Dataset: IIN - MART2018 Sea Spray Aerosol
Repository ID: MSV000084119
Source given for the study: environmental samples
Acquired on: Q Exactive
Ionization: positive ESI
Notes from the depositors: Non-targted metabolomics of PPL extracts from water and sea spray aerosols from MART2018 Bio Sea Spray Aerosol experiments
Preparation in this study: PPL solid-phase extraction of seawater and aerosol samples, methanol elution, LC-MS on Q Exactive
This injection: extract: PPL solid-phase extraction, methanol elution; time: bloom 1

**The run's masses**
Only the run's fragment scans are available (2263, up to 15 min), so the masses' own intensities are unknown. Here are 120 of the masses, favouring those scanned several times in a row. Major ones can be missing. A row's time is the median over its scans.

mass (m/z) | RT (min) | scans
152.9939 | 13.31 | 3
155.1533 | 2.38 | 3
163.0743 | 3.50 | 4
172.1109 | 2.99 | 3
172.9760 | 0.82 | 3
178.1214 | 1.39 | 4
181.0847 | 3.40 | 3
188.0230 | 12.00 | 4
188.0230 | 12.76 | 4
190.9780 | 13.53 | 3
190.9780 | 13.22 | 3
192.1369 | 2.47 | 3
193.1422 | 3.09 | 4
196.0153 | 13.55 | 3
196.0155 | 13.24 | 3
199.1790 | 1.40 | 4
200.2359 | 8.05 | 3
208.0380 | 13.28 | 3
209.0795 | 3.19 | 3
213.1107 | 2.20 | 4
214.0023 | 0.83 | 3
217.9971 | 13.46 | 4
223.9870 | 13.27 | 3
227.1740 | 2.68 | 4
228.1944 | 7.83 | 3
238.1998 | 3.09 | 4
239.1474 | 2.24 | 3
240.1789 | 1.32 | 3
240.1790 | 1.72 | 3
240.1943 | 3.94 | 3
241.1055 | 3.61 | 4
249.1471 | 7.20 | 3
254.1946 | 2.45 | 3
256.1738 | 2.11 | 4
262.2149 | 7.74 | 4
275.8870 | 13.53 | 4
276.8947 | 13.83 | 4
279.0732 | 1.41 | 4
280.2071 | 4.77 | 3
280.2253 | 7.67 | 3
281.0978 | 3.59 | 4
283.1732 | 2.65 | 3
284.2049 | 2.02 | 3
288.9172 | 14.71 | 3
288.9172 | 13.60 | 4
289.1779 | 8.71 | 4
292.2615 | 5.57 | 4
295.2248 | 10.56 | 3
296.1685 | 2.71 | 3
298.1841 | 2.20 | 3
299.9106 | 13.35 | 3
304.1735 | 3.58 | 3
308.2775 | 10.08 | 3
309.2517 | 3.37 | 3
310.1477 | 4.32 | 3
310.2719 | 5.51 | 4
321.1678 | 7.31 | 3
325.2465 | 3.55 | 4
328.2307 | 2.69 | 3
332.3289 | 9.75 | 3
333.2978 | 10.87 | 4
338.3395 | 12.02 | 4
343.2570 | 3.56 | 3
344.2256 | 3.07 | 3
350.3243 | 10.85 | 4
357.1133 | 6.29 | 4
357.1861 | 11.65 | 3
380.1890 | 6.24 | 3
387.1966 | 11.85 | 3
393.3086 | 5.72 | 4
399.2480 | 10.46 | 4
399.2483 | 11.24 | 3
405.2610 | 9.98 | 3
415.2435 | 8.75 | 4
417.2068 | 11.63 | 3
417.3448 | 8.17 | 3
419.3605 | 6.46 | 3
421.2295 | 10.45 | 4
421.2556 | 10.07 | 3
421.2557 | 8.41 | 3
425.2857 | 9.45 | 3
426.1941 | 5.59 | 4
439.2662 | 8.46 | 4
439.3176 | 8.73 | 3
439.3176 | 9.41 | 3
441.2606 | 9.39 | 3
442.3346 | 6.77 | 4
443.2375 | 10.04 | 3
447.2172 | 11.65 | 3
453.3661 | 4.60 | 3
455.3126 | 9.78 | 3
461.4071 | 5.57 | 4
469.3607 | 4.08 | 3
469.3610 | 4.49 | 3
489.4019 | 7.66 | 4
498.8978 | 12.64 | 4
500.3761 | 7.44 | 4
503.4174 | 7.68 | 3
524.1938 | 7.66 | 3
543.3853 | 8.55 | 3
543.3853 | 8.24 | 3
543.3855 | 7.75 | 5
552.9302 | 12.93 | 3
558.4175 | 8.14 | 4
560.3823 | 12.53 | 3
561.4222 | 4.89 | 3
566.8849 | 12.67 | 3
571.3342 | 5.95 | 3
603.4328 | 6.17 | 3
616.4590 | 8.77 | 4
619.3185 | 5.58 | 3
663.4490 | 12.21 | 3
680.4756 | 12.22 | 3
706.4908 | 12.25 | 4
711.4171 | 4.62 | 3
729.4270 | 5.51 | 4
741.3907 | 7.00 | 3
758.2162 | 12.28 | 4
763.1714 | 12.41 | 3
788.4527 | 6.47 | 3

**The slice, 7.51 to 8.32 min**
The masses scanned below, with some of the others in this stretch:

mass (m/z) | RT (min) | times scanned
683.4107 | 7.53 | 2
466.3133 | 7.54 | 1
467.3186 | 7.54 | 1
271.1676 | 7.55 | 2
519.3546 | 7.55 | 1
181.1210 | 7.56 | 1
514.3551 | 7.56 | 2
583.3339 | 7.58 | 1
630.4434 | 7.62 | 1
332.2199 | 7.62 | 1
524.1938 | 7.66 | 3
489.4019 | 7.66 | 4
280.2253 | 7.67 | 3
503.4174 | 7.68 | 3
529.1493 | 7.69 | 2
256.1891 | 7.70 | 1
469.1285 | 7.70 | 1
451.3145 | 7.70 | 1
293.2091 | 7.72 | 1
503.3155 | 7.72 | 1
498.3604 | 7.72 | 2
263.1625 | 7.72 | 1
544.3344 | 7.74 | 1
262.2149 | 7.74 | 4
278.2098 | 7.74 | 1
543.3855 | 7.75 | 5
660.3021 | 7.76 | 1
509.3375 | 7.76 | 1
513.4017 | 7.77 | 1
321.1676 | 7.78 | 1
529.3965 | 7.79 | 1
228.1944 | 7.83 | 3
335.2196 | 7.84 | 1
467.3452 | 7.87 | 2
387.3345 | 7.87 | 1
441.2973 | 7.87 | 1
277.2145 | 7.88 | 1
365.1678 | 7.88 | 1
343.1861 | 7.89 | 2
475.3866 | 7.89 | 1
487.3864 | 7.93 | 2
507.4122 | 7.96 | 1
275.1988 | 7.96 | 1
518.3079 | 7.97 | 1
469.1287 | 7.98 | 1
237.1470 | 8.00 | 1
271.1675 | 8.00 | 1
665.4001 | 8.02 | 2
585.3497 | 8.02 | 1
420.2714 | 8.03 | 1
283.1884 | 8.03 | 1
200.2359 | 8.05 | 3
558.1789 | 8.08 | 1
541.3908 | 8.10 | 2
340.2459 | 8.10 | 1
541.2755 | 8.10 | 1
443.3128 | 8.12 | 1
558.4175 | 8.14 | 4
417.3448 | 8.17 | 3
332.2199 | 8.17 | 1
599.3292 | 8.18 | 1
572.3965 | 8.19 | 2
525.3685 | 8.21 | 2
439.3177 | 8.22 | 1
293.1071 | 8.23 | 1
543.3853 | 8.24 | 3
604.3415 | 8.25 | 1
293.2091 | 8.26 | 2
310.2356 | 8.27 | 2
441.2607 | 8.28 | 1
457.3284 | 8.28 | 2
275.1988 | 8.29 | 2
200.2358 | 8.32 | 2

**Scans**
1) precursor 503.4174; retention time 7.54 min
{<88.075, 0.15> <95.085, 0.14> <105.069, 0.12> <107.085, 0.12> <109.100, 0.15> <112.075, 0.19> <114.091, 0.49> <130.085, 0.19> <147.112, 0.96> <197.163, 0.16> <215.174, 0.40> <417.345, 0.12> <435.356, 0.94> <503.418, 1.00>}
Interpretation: Ion formula probably C31H55N2O3+.
Fragment ions:
  m/z 503.418 C31H55N2O3+ precursor
  m/z 435.356 C26H47N2O3+ (C5H8 lost)
  m/z 417.345 C26H45N2O2+ (C5H10O lost)
  m/z 215.174 C11H23N2O2+
  m/z 197.163 C11H21N2O+
  m/z 147.112 C6H15N2O2+
  m/z 130.085 C6H12NO2+
  m/z 114.091 C6H12NO+
  m/z 112.075 C6H10NO+
  m/z 109.100 C8H13+
  m/z 107.085 C8H11+
  m/z 105.069 C8H9+
  m/z 95.085 C7H11+
  m/z 88.075 C4H10NO+

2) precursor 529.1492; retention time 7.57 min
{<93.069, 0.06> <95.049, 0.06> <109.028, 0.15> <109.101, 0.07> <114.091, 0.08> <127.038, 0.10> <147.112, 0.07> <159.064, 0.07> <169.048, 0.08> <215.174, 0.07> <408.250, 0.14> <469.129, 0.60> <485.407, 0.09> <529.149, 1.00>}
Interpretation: Ion formula probably C21H30NaO14+.
Ranked candidates for C21H30O14 [M+Na]+:
  CCCC1(OC(C)=O)OC(CO)C(OC(C)=O)C(OC(C)=O)(OC(C)=O)C1(OC(C)=O)OC(C)=O (8%)
  COC(=O)C1=COC(OC2OC(CO)C(O)C(O)C2O)C2C1(O)CC(OC(C)=O)C2(C)OC(C)=O (4%)
  other (88%)
Fragment ions:
  m/z 529.149 C21H30NaO14+ precursor
  m/z 469.129 C19H26NaO12+ (C2H4O2 lost)
  m/z 169.048 C8H9O4+
  m/z 159.064 C7H11O4+
  m/z 127.038 C6H7O3+
  m/z 109.101 C8H13+
  m/z 109.028 C6H5O2+
  m/z 95.049 C6H7O+
  m/z 93.069 C7H9+

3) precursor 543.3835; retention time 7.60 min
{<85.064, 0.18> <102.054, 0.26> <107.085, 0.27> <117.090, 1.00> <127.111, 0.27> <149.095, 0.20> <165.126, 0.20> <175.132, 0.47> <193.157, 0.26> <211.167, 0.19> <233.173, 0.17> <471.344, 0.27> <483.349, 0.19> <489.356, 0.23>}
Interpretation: Likely formula C30H54O8 ([M+H]+, ion C30H55O8+). This scan alone may not settle the call.
Fragment ions:
  m/z 489.356 C30H49O5+ (3 H2O lost)
  m/z 471.344 C30H47O4+
  m/z 233.173 C12H25O4+
  m/z 211.167 C13H23O2+
  m/z 193.157 C13H21O+
  m/z 175.132 C9H19O3+
  m/z 165.126 C11H17O+
  m/z 149.095 C10H13O+
  m/z 127.111 C8H15O+
  m/z 117.090 C6H13O2+
  m/z 107.085 C8H11+
  m/z 85.064 C5H9O+

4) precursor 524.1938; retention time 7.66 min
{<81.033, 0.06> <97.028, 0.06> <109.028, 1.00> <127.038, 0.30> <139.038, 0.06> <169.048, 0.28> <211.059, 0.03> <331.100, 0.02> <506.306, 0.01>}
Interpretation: [M+NH4]+ of C21H30O14; a weak lead is CC(=O)OCC(COC(C)=O)OC1OC(COC(C)=O)C(OC(C)=O)C(OC(C)=O)C1OC(C)=O or something close to it.
Ranked candidates for C21H30O14 [M+NH4]+:
  CC(=O)OCC(COC(C)=O)OC1OC(COC(C)=O)C(OC(C)=O)C(OC(C)=O)C1OC(C)=O (24%)
  CC(=O)OCC(COC1OC(COC(C)=O)C(OC(C)=O)C(OC(C)=O)C1OC(C)=O)OC(C)=O (12%)
  other (64%)
Fragment ions:
  m/z 169.048 C8H9O4+
  m/z 139.038 C7H7O3+
  m/z 127.038 C6H7O3+
  m/z 109.028 C6H5O2+
  m/z 97.028 C5H5O2+
  m/z 81.033 C5H5O+

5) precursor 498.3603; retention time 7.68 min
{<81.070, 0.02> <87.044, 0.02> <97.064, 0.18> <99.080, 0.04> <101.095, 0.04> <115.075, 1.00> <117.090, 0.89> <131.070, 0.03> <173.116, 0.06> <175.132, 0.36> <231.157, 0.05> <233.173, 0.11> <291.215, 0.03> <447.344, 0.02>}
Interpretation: Likely formula C24H48O9 ([M+NH4]+, ion C24H52NO9+).
Fragment ions:
  m/z 233.173 C12H25O4+
  m/z 231.157 C12H23O4+
  m/z 175.132 C9H19O3+
  m/z 173.116 C9H17O3+
  m/z 117.090 C6H13O2+
  m/z 115.075 C6H11O2+
  m/z 101.095 C6H13O+
  m/z 99.080 C6H11O+
  m/z 97.064 C6H9O+

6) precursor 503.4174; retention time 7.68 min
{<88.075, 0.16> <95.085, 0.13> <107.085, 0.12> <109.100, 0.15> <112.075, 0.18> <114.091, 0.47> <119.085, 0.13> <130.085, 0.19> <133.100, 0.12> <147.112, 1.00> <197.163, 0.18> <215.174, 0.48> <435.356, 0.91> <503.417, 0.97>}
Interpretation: Ion formula probably C31H55N2O3+.
Fragment ions:
  m/z 503.417 C31H55N2O3+ precursor
  m/z 435.356 C26H47N2O3+ (C5H8 lost)
  m/z 215.174 C11H23N2O2+
  m/z 197.163 C11H21N2O+
  m/z 147.112 C6H15N2O2+
  m/z 133.100 C10H13+
  m/z 130.085 C6H12NO2+
  m/z 119.085 C9H11+
  m/z 114.091 C6H12NO+
  m/z 112.075 C6H10NO+
  m/z 109.100 C8H13+
  m/z 107.085 C8H11+
  m/z 95.085 C7H11+
  m/z 88.075 C4H10NO+

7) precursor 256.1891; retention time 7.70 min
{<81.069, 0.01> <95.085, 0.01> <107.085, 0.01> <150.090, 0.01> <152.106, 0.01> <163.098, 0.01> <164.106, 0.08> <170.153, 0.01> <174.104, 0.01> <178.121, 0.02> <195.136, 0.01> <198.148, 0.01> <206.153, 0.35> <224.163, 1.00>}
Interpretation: Composition C14H26NO3+; not identified further.
Fragment ions:
  m/z 224.163 C13H22NO2+ (CH4O lost)
  m/z 206.153 C13H20NO+

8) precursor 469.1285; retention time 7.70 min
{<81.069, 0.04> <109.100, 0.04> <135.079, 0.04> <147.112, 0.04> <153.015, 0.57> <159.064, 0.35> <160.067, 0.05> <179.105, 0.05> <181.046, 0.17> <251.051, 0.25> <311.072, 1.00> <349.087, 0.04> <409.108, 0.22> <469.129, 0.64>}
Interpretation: Likely formula C19H26O12 ([M+Na]+, ion C19H26NaO12+). Likely class: Carboxylic acids and derivatives.
Fragment ions:
  m/z 469.129 C19H26NaO12+ precursor
  m/z 409.108 C17H22NaO10+ (C2H4O2 lost)
  m/z 311.072 C12H16NaO8+ (C7H10O4 lost)
  m/z 251.051 C10H12NaO6+
  m/z 181.046 C7H10NaO4+
  m/z 179.105 C11H15O2+
  m/z 159.064 C7H11O4+
  m/z 153.015 C5H6NaO4+

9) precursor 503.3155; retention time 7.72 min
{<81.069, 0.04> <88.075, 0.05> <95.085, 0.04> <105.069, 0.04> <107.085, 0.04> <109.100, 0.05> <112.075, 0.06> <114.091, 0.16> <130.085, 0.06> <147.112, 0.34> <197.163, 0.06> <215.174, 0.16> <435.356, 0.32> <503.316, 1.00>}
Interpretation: Appears at about the same time as scan 5, and together they fit one molecule, C24H48O9, as [M+NH4]+ there and [M+Na]+ here. The ion is then C24H48NaO9+.

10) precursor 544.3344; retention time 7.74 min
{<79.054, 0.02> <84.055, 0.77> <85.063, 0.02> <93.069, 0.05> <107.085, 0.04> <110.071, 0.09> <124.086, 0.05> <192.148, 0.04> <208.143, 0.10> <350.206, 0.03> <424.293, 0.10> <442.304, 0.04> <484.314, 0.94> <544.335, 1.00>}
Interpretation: Mass differences fit C2H4O2 to 484.314. Small ions: 124.086 C6H10N3+, 110.071 C5H8N3+, 93.069 C7H9+, 84.055 C3H6N3+. Candidate ion formulas, none certain: C30H46N3O6+, score 0.49.

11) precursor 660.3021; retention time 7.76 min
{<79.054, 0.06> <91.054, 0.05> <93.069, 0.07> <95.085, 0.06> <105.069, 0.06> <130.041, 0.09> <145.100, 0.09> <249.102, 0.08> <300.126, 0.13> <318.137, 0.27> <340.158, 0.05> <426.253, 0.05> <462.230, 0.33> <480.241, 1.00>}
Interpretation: Mass differences fit C6H12O6 to 480.241. Small ions: 145.100 C11H13+, 105.069 C8H9+, 95.085 C7H11+, 93.069 C7H9+, 91.054 C7H7+, 79.054 C6H7+.

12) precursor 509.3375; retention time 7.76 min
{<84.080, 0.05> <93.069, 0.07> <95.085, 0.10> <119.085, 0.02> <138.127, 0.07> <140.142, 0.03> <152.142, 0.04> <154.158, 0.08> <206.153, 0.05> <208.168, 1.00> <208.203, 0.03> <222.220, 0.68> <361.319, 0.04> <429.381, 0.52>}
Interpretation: Ion formula probably C28H49N2O4S+.
Fragment ions:
  m/z 429.381 C28H49N2O+ (SO3 lost)
  m/z 222.220 C15H28N+
  m/z 208.168 C13H22NO+
  m/z 206.153 C13H20NO+
  m/z 154.158 C10H20N+
  m/z 152.142 C10H18N+
  m/z 138.127 C9H16N+
  m/z 95.085 C7H11+
  m/z 93.069 C7H9+
  m/z 84.080 C5H10N+

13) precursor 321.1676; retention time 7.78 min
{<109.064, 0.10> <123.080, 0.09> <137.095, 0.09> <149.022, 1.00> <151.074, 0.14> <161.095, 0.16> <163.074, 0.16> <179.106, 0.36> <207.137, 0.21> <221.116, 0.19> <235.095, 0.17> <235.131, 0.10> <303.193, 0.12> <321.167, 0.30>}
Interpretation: Likely formula C18H24O5 ([M+H]+, ion C18H25O5+).
Fragment ions:
  m/z 321.167 C18H25O5+ precursor
  m/z 235.131 C14H19O3+ (C4H6O2 lost)
  m/z 235.095 C13H15O4+ (C5H10O lost)
  m/z 221.116 C13H17O3+ (C5H8O2 lost)
  m/z 207.137 C13H19O2+ (C5H6O3 lost)
  m/z 179.106 C11H15O2+ (C7H10O3 lost)
  m/z 163.074 C10H11O2+ (C8H14O3 lost)
  m/z 161.095 C11H13O+ (C7H12O4 lost)
  m/z 151.074 C9H11O2+ (C9H14O3 lost)
  m/z 149.022 C8H5O3+ (C10H20O2 lost)
  m/z 137.095 C9H13O+ (C9H12O4 lost)
  m/z 123.080 C8H11O+ (C10H14O4 lost)
  m/z 109.064 C7H9O+

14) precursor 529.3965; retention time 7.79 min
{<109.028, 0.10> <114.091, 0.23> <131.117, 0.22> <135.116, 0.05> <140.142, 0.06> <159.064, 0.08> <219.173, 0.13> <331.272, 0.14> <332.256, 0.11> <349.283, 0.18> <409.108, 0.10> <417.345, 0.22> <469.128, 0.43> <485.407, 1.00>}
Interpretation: Ion formula probably C32H53N2O4+.
Fragment ions:
  m/z 485.407 C31H53N2O2+ (CO2 lost)
  m/z 417.345 C26H45N2O2+ (C6H8O2 lost)
  m/z 349.283 C21H37N2O2+ (C11H16O2 lost)
  m/z 332.256 C21H34NO2+ (C11H19NO2 lost)
  m/z 331.272 C21H35N2O+ (C11H18O3 lost)
  m/z 219.173 C15H23O+
  m/z 159.064 C7H11O4+
  m/z 140.142 C9H18N+
  m/z 135.116 C10H15+
  m/z 131.117 C6H15N2O+
  m/z 114.091 C6H12NO+
  m/z 109.028 C6H5O2+

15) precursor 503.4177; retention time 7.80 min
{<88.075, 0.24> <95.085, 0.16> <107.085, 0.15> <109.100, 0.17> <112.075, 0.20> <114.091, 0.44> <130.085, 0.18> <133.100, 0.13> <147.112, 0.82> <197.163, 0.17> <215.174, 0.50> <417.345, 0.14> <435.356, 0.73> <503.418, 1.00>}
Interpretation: Ion formula probably C31H55N2O3+.
Fragment ions:
  m/z 503.418 C31H55N2O3+ precursor
  m/z 435.356 C26H47N2O3+ (C5H8 lost)
  m/z 417.345 C26H45N2O2+ (C5H10O lost)
  m/z 215.174 C11H23N2O2+
  m/z 197.163 C11H21N2O+
  m/z 147.112 C6H15N2O2+
  m/z 133.100 C10H13+
  m/z 130.085 C6H12NO2+
  m/z 114.091 C6H12NO+
  m/z 112.075 C6H10NO+
  m/z 109.100 C8H13+
  m/z 107.085 C8H11+
  m/z 95.085 C7H11+
  m/z 88.075 C4H10NO+

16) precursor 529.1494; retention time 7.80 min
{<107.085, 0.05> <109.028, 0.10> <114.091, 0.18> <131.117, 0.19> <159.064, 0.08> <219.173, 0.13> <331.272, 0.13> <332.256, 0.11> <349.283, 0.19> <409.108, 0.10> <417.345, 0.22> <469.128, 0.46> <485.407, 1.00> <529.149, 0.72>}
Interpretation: Elutes with scan 4, and together they fit one molecule, C21H30O14, as [M+NH4]+ there and [M+Na]+ here. The ion is then C21H30NaO14+.

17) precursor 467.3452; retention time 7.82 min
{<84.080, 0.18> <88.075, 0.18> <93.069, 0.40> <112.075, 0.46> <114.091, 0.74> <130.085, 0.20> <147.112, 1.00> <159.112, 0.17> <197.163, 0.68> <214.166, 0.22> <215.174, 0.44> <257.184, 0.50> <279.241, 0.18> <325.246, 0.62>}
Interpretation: Candidate ion formulas, none certain: C26H47N2O5+, score 0.79. If C26H47N2O5+: assigned ions: 325.246 C18H33N2O3+, 279.241 C17H31N2O+, 257.184 C13H25N2O3+, 215.174 C11H23N2O2+, 197.163 C11H21N2O+, 159.112 C7H15N2O2+, 147.112 C6H15N2O2+, 130.085 C6H12NO2+, 114.091 C6H12NO+, 112.075 C6H10NO+, 93.069 C7H9+, 88.075 C4H10NO+, 84.080 C5H10N+.

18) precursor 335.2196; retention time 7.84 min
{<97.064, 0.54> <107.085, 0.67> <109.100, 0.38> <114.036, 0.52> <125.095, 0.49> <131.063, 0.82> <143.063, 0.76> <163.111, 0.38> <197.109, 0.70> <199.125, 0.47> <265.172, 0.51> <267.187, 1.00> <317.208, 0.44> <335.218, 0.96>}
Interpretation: Small ions: 163.111 C11H15O+, 125.095 C8H13O+, 109.100 C8H13+, 107.085 C8H11+, 97.064 C6H9O+.

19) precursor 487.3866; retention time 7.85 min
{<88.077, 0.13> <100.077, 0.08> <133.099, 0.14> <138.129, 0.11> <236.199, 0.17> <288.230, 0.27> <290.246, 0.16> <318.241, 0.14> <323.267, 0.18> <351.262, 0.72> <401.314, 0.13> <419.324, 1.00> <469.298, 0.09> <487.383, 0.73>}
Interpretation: Mass differences fit C5H8 to 419.324. Candidate ion formulas, none certain: C30H51N2O3+, score 0.40.

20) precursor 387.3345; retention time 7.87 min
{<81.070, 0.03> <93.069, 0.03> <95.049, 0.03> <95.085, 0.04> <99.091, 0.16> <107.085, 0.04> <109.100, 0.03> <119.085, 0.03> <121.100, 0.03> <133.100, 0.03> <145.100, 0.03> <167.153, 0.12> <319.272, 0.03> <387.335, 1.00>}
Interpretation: Mass differences fit C5H8 to 319.272. Candidate ion formulas, none certain: C25H43N2O+, score 0.77. If right, neutral C25H42N2O, [M+H]+. If C25H43N2O+: assigned ions: 319.272 C20H35N2O+, 167.153 C10H19N2+, 145.100 C11H13+, 133.100 C10H13+, 121.100 C9H13+, 119.085 C9H11+, 109.100 C8H13+, 107.085 C8H11+, 99.091 C5H11N2+, 95.085 C7H11+, 95.049 C6H7O+, 93.069 C7H9+, 81.070 C6H9+.

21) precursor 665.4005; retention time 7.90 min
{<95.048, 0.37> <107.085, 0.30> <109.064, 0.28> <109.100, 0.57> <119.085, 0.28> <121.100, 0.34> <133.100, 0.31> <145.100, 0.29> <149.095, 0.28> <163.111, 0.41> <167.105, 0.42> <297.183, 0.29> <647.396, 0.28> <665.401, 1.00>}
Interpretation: Candidate ion formulas, none certain: C40H57O8+, score 0.77. If right, neutral C40H56O8, [M+H]+. If C40H57O8+: assigned product ions: 297.183 C20H25O2+, 167.105 C10H15O2+, 163.111 C11H15O+, 149.095 C10H13O+, 145.100 C11H13+, 133.100 C10H13+, 121.100 C9H13+, 119.085 C9H11+, 109.100 C8H13+, 109.064 C7H9O+, 107.085 C8H11+, 95.048 C6H7O+.

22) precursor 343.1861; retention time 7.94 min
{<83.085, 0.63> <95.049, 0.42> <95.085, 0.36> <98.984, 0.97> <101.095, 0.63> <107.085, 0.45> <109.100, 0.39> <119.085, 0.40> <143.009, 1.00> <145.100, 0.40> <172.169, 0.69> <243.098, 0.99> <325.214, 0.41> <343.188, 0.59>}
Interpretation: Likely formula C14H31O7P ([M+H]+, ion C14H32O7P+). This ion alone may not settle the call.
Fragment ions:
  m/z 343.188 C14H32O7P+ precursor
  m/z 243.098 C8H20O6P+ (C6H12O lost)
  m/z 145.100 C11H13+
  m/z 143.009 C2H8O5P+
  m/z 119.085 C9H11+
  m/z 109.100 C8H13+
  m/z 107.085 C8H11+
  m/z 101.095 C6H13O+
  m/z 98.984 H4O4P+
  m/z 95.085 C7H11+
  m/z 95.049 C6H7O+
  m/z 83.085 C6H11+

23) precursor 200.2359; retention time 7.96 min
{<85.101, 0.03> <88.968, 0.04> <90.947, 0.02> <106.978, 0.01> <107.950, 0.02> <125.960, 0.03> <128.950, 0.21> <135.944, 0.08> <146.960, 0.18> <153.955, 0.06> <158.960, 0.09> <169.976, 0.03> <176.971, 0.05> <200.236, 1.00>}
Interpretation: Ion formula probably C13H30N+. The call may need more than this one scan.

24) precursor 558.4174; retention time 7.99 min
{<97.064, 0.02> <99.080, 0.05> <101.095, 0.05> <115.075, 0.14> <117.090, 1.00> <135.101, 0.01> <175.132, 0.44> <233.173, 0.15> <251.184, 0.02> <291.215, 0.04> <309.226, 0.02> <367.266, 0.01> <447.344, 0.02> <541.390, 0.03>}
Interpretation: Tentatively PPG (9), CC(O)COC(C)COC(C)COC(C)COC(C)COC(C)COC(C)COC(C)COC(C)CO (C27H56O10, [M+NH4]+). Likely class: Organooxygen compounds.
Ranked candidates for C27H56O10 [M+NH4]+:
  PPG (9), CC(O)COC(C)COC(C)COC(C)COC(C)COC(C)COC(C)COC(C)COC(C)CO (67%)
  other (33%)
Fragment ions:
  m/z 233.173 C12H25O4+
  m/z 175.132 C9H19O3+
  m/z 117.090 C6H13O2+
  m/z 115.075 C6H11O2+
  m/z 101.095 C6H13O+
  m/z 99.080 C6H11O+

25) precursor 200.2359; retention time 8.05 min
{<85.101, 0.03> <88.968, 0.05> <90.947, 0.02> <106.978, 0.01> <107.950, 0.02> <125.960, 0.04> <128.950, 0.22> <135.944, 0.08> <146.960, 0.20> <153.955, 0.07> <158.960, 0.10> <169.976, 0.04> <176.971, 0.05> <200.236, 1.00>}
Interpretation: Ion formula probably C13H30N+. The call may need more than this one scan.

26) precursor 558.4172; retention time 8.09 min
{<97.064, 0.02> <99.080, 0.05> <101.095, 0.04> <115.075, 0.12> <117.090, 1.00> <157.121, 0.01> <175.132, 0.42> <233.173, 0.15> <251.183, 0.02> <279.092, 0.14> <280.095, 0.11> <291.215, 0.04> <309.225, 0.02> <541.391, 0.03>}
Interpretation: [M+NH4]+ of C27H56O10; a weak lead is PPG (9), CC(O)COC(C)COC(C)COC(C)COC(C)COC(C)COC(C)COC(C)COC(C)CO or something close to it. Likely class: Organooxygen compounds.
Ranked candidates for C27H56O10 [M+NH4]+:
  PPG (9), CC(O)COC(C)COC(C)COC(C)COC(C)COC(C)COC(C)COC(C)COC(C)CO (40%)
  other (60%)
Fragment ions:
  m/z 233.173 C12H25O4+
  m/z 175.132 C9H19O3+
  m/z 117.090 C6H13O2+
  m/z 115.075 C6H11O2+
  m/z 101.095 C6H13O+
  m/z 99.080 C6H11O+

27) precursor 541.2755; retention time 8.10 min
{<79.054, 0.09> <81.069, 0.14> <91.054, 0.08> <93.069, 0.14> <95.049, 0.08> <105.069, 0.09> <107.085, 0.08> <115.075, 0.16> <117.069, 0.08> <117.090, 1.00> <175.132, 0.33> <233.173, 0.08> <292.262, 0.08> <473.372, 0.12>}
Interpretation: Candidate ion formulas, none certain: C31H41O8+, score 0.76. If C31H41O8+: fragment formulas: 233.173 C12H25O4+, 175.132 C9H19O3+, 117.090 C6H13O2+, 117.069 C9H9+, 115.075 C6H11O2+, 107.085 C8H11+, 105.069 C8H9+, 95.049 C6H7O+, 93.069 C7H9+, 91.054 C7H7+, 81.069 C6H9+, 79.054 C6H7+.

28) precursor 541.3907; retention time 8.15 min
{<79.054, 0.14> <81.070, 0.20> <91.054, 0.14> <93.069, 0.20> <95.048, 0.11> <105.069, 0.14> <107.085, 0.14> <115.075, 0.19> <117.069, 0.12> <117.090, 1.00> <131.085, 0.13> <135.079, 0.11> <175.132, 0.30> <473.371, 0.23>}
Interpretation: Elutes with scan 24, and the two masses fit one molecule, C27H56O10, as [M+NH4]+ there and [M+H]+ here. Likely PPG (9), CC(O)COC(C)COC(C)COC(C)COC(C)COC(C)COC(C)COC(C)COC(C)CO (C27H56O10, [M+H]+). Likely class: Organooxygen compounds.
Ranked candidates for C27H56O10 [M+H]+:
  PPG (9), CC(O)COC(C)COC(C)COC(C)COC(C)COC(C)COC(C)COC(C)COC(C)CO (81%)
  other (19%)
Fragment ions:
  m/z 175.132 C9H19O3+
  m/z 135.079 C9H11O+
  m/z 131.085 C10H11+
  m/z 117.090 C6H13O2+
  m/z 117.069 C9H9+
  m/z 115.075 C6H11O2+
  m/z 107.085 C8H11+
  m/z 105.069 C8H9+
  m/z 95.048 C6H7O+
  m/z 93.069 C7H9+
  m/z 91.054 C7H7+
  m/z 81.070 C6H9+
  m/z 79.054 C6H7+

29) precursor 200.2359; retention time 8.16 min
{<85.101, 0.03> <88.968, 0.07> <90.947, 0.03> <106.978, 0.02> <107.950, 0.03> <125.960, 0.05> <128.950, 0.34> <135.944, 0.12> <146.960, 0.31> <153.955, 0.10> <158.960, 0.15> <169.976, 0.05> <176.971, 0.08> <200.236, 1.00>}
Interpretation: Ion formula probably C13H30N+. The call may need more than this one scan. Some main peaks are unassigned, so the spectrum may be mixed.

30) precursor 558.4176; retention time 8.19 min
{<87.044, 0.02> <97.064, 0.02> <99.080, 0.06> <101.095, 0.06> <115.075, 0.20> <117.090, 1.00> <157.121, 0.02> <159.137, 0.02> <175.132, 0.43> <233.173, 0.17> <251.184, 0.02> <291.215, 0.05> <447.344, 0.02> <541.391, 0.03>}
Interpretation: Comes out with scan 28, and the two masses fit one molecule, C27H56O10, as [M+H]+ there and [M+NH4]+ here. Tentatively PPG (9), CC(O)COC(C)COC(C)COC(C)COC(C)COC(C)COC(C)COC(C)COC(C)CO (C27H56O10, [M+NH4]+).
Ranked candidates for C27H56O10 [M+NH4]+:
  PPG (9), CC(O)COC(C)COC(C)COC(C)COC(C)COC(C)COC(C)COC(C)COC(C)CO (67%)
  other (33%)
Fragment ions:
  m/z 291.215 C15H31O5+
  m/z 233.173 C12H25O4+
  m/z 175.132 C9H19O3+
  m/z 117.090 C6H13O2+
  m/z 115.075 C6H11O2+
  m/z 101.095 C6H13O+
  m/z 99.080 C6H11O+

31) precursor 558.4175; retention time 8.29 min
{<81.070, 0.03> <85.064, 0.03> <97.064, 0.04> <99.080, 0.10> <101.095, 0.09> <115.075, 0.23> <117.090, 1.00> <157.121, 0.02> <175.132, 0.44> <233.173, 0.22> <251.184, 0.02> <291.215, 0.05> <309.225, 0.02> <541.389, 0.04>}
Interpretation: Elutes with scan 28, and the two masses fit one molecule, C27H56O10, as [M+H]+ there and [M+NH4]+ here. Tentatively PPG (9), CC(O)COC(C)COC(C)COC(C)COC(C)COC(C)COC(C)COC(C)COC(C)CO (C27H56O10, [M+NH4]+). Likely class: Organooxygen compounds.
Ranked candidates for C27H56O10 [M+NH4]+:
  PPG (9), CC(O)COC(C)COC(C)COC(C)COC(C)COC(C)COC(C)COC(C)COC(C)CO (66%)
  other (34%)
Fragment ions:
  m/z 291.215 C15H31O5+
  m/z 233.173 C12H25O4+
  m/z 175.132 C9H19O3+
  m/z 117.090 C6H13O2+
  m/z 115.075 C6H11O2+
  m/z 101.095 C6H13O+
  m/z 99.080 C6H11O+
  m/z 97.064 C6H9O+

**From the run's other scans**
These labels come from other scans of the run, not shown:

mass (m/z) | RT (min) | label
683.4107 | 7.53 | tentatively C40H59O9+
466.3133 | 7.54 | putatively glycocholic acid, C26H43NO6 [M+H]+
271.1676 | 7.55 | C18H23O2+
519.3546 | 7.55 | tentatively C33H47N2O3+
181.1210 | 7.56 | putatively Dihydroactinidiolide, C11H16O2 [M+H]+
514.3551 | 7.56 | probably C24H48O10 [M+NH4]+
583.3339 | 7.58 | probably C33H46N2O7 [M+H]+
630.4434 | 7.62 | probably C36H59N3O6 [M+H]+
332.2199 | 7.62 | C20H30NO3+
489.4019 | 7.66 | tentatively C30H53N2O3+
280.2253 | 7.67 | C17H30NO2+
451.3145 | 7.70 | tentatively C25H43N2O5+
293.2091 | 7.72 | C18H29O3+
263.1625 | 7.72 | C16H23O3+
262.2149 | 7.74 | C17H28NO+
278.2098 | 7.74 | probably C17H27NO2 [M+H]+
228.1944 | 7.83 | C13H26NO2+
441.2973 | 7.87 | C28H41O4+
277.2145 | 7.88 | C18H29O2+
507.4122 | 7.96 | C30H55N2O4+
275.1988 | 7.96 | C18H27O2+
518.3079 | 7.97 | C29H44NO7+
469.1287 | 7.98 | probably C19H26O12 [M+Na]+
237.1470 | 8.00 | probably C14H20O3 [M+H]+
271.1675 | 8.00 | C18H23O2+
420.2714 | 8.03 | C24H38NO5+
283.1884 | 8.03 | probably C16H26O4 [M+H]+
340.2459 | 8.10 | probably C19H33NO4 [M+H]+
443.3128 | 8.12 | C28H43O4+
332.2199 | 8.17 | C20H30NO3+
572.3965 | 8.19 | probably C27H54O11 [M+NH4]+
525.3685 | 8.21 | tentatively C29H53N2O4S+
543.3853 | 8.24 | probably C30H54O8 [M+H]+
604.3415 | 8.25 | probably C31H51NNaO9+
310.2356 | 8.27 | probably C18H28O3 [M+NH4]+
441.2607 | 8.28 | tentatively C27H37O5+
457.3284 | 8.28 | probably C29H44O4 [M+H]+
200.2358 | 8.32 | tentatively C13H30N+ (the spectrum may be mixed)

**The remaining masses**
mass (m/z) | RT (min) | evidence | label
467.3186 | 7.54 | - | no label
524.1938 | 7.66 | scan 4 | tentatively CC(=O)OCC(COC(C)=O)OC1OC(COC(C)=O)C(OC(C)=O)C(OC(C)=O)C1OC(C)=O or an isomer, C21H30O14 [M+NH4]+
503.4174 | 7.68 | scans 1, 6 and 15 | tentatively C31H55N2O3+
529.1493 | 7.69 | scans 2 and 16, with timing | probably [M+Na]+ of the molecule that gives 524.1938 (C21H30O14)
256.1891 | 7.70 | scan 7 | C14H26NO3+
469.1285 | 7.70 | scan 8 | probably C19H26O12 [M+Na]+
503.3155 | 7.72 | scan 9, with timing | probably [M+Na]+ of the molecule that gives 498.3604 (C24H48O9)
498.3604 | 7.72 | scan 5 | probably C24H48O9 [M+NH4]+
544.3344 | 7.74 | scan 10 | no label
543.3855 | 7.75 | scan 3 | probably C30H54O8 [M+H]+
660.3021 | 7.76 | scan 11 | no label
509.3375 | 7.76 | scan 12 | tentatively C28H49N2O4S+
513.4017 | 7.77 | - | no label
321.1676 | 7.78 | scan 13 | probably C18H24O5 [M+H]+
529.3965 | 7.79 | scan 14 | tentatively C32H53N2O4+
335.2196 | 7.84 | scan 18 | no label
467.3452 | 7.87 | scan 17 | no label
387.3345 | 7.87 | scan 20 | no label
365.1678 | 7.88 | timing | probably [M+Na]+ of the molecule that gives 343.1861 (C14H31O7P)
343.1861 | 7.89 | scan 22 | probably C14H31O7P [M+H]+
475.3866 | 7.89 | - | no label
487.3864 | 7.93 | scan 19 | no label
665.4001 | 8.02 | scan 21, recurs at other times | no label (perhaps background, or a peak's tail)
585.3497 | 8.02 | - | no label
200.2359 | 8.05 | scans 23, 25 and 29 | tentatively C13H30N+
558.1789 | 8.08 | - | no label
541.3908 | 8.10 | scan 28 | likely PPG (9), C27H56O10 [M+H]+, usually a lab contaminant
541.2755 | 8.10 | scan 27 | no label
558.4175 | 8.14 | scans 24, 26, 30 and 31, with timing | probably [M+NH4]+ of the molecule that gives 541.3908 (likely PPG (9)), usually a lab contaminant
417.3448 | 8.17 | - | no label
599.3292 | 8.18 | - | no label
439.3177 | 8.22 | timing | probably [M+H-H2O]+ of the molecule that gives 457.3284 (C29H44O4)
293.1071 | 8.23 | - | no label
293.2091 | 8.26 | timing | probably [M+H]+ of the molecule that gives 310.2356 (C18H28O3)
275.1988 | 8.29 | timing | probably [M+H-H2O]+ of the molecule that gives 310.2356 (C18H28O3)

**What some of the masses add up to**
- At 7.66 min, 2 masses probably come from one molecule, tentatively CC(=O)OCC(COC(C)=O)OC1OC(COC(C)=O)C(OC(C)=O)C(OC(C)=O)C1OC(C)=O or an isomer (C21H30O14): 524.1938 [M+NH4]+ and 529.1493 [M+Na]+.
- At 7.72 min, 2 masses probably come from one molecule, C24H48O9: 498.3604 [M+NH4]+ and 503.3155 [M+Na]+.
- At 7.89 min, 2 masses probably come from one molecule, C14H31O7P: 343.1861 [M+H]+ and 365.1678 [M+Na]+.
- At 8.10 min, 2 masses probably come from one molecule, likely PPG (9) (C27H56O10), usually a lab contaminant: 541.3908 [M+H]+ and 558.4175 [M+NH4]+.
- At 8.27 min, 3 masses probably come from one molecule, C18H28O3: 310.2356 [M+NH4]+, 293.2091 [M+H]+ and 275.1988 [M+H-H2O]+.
- At 8.28 min, 2 masses probably come from one molecule, C29H44O4: 457.3284 [M+H]+ and 439.3177 [M+H-H2O]+.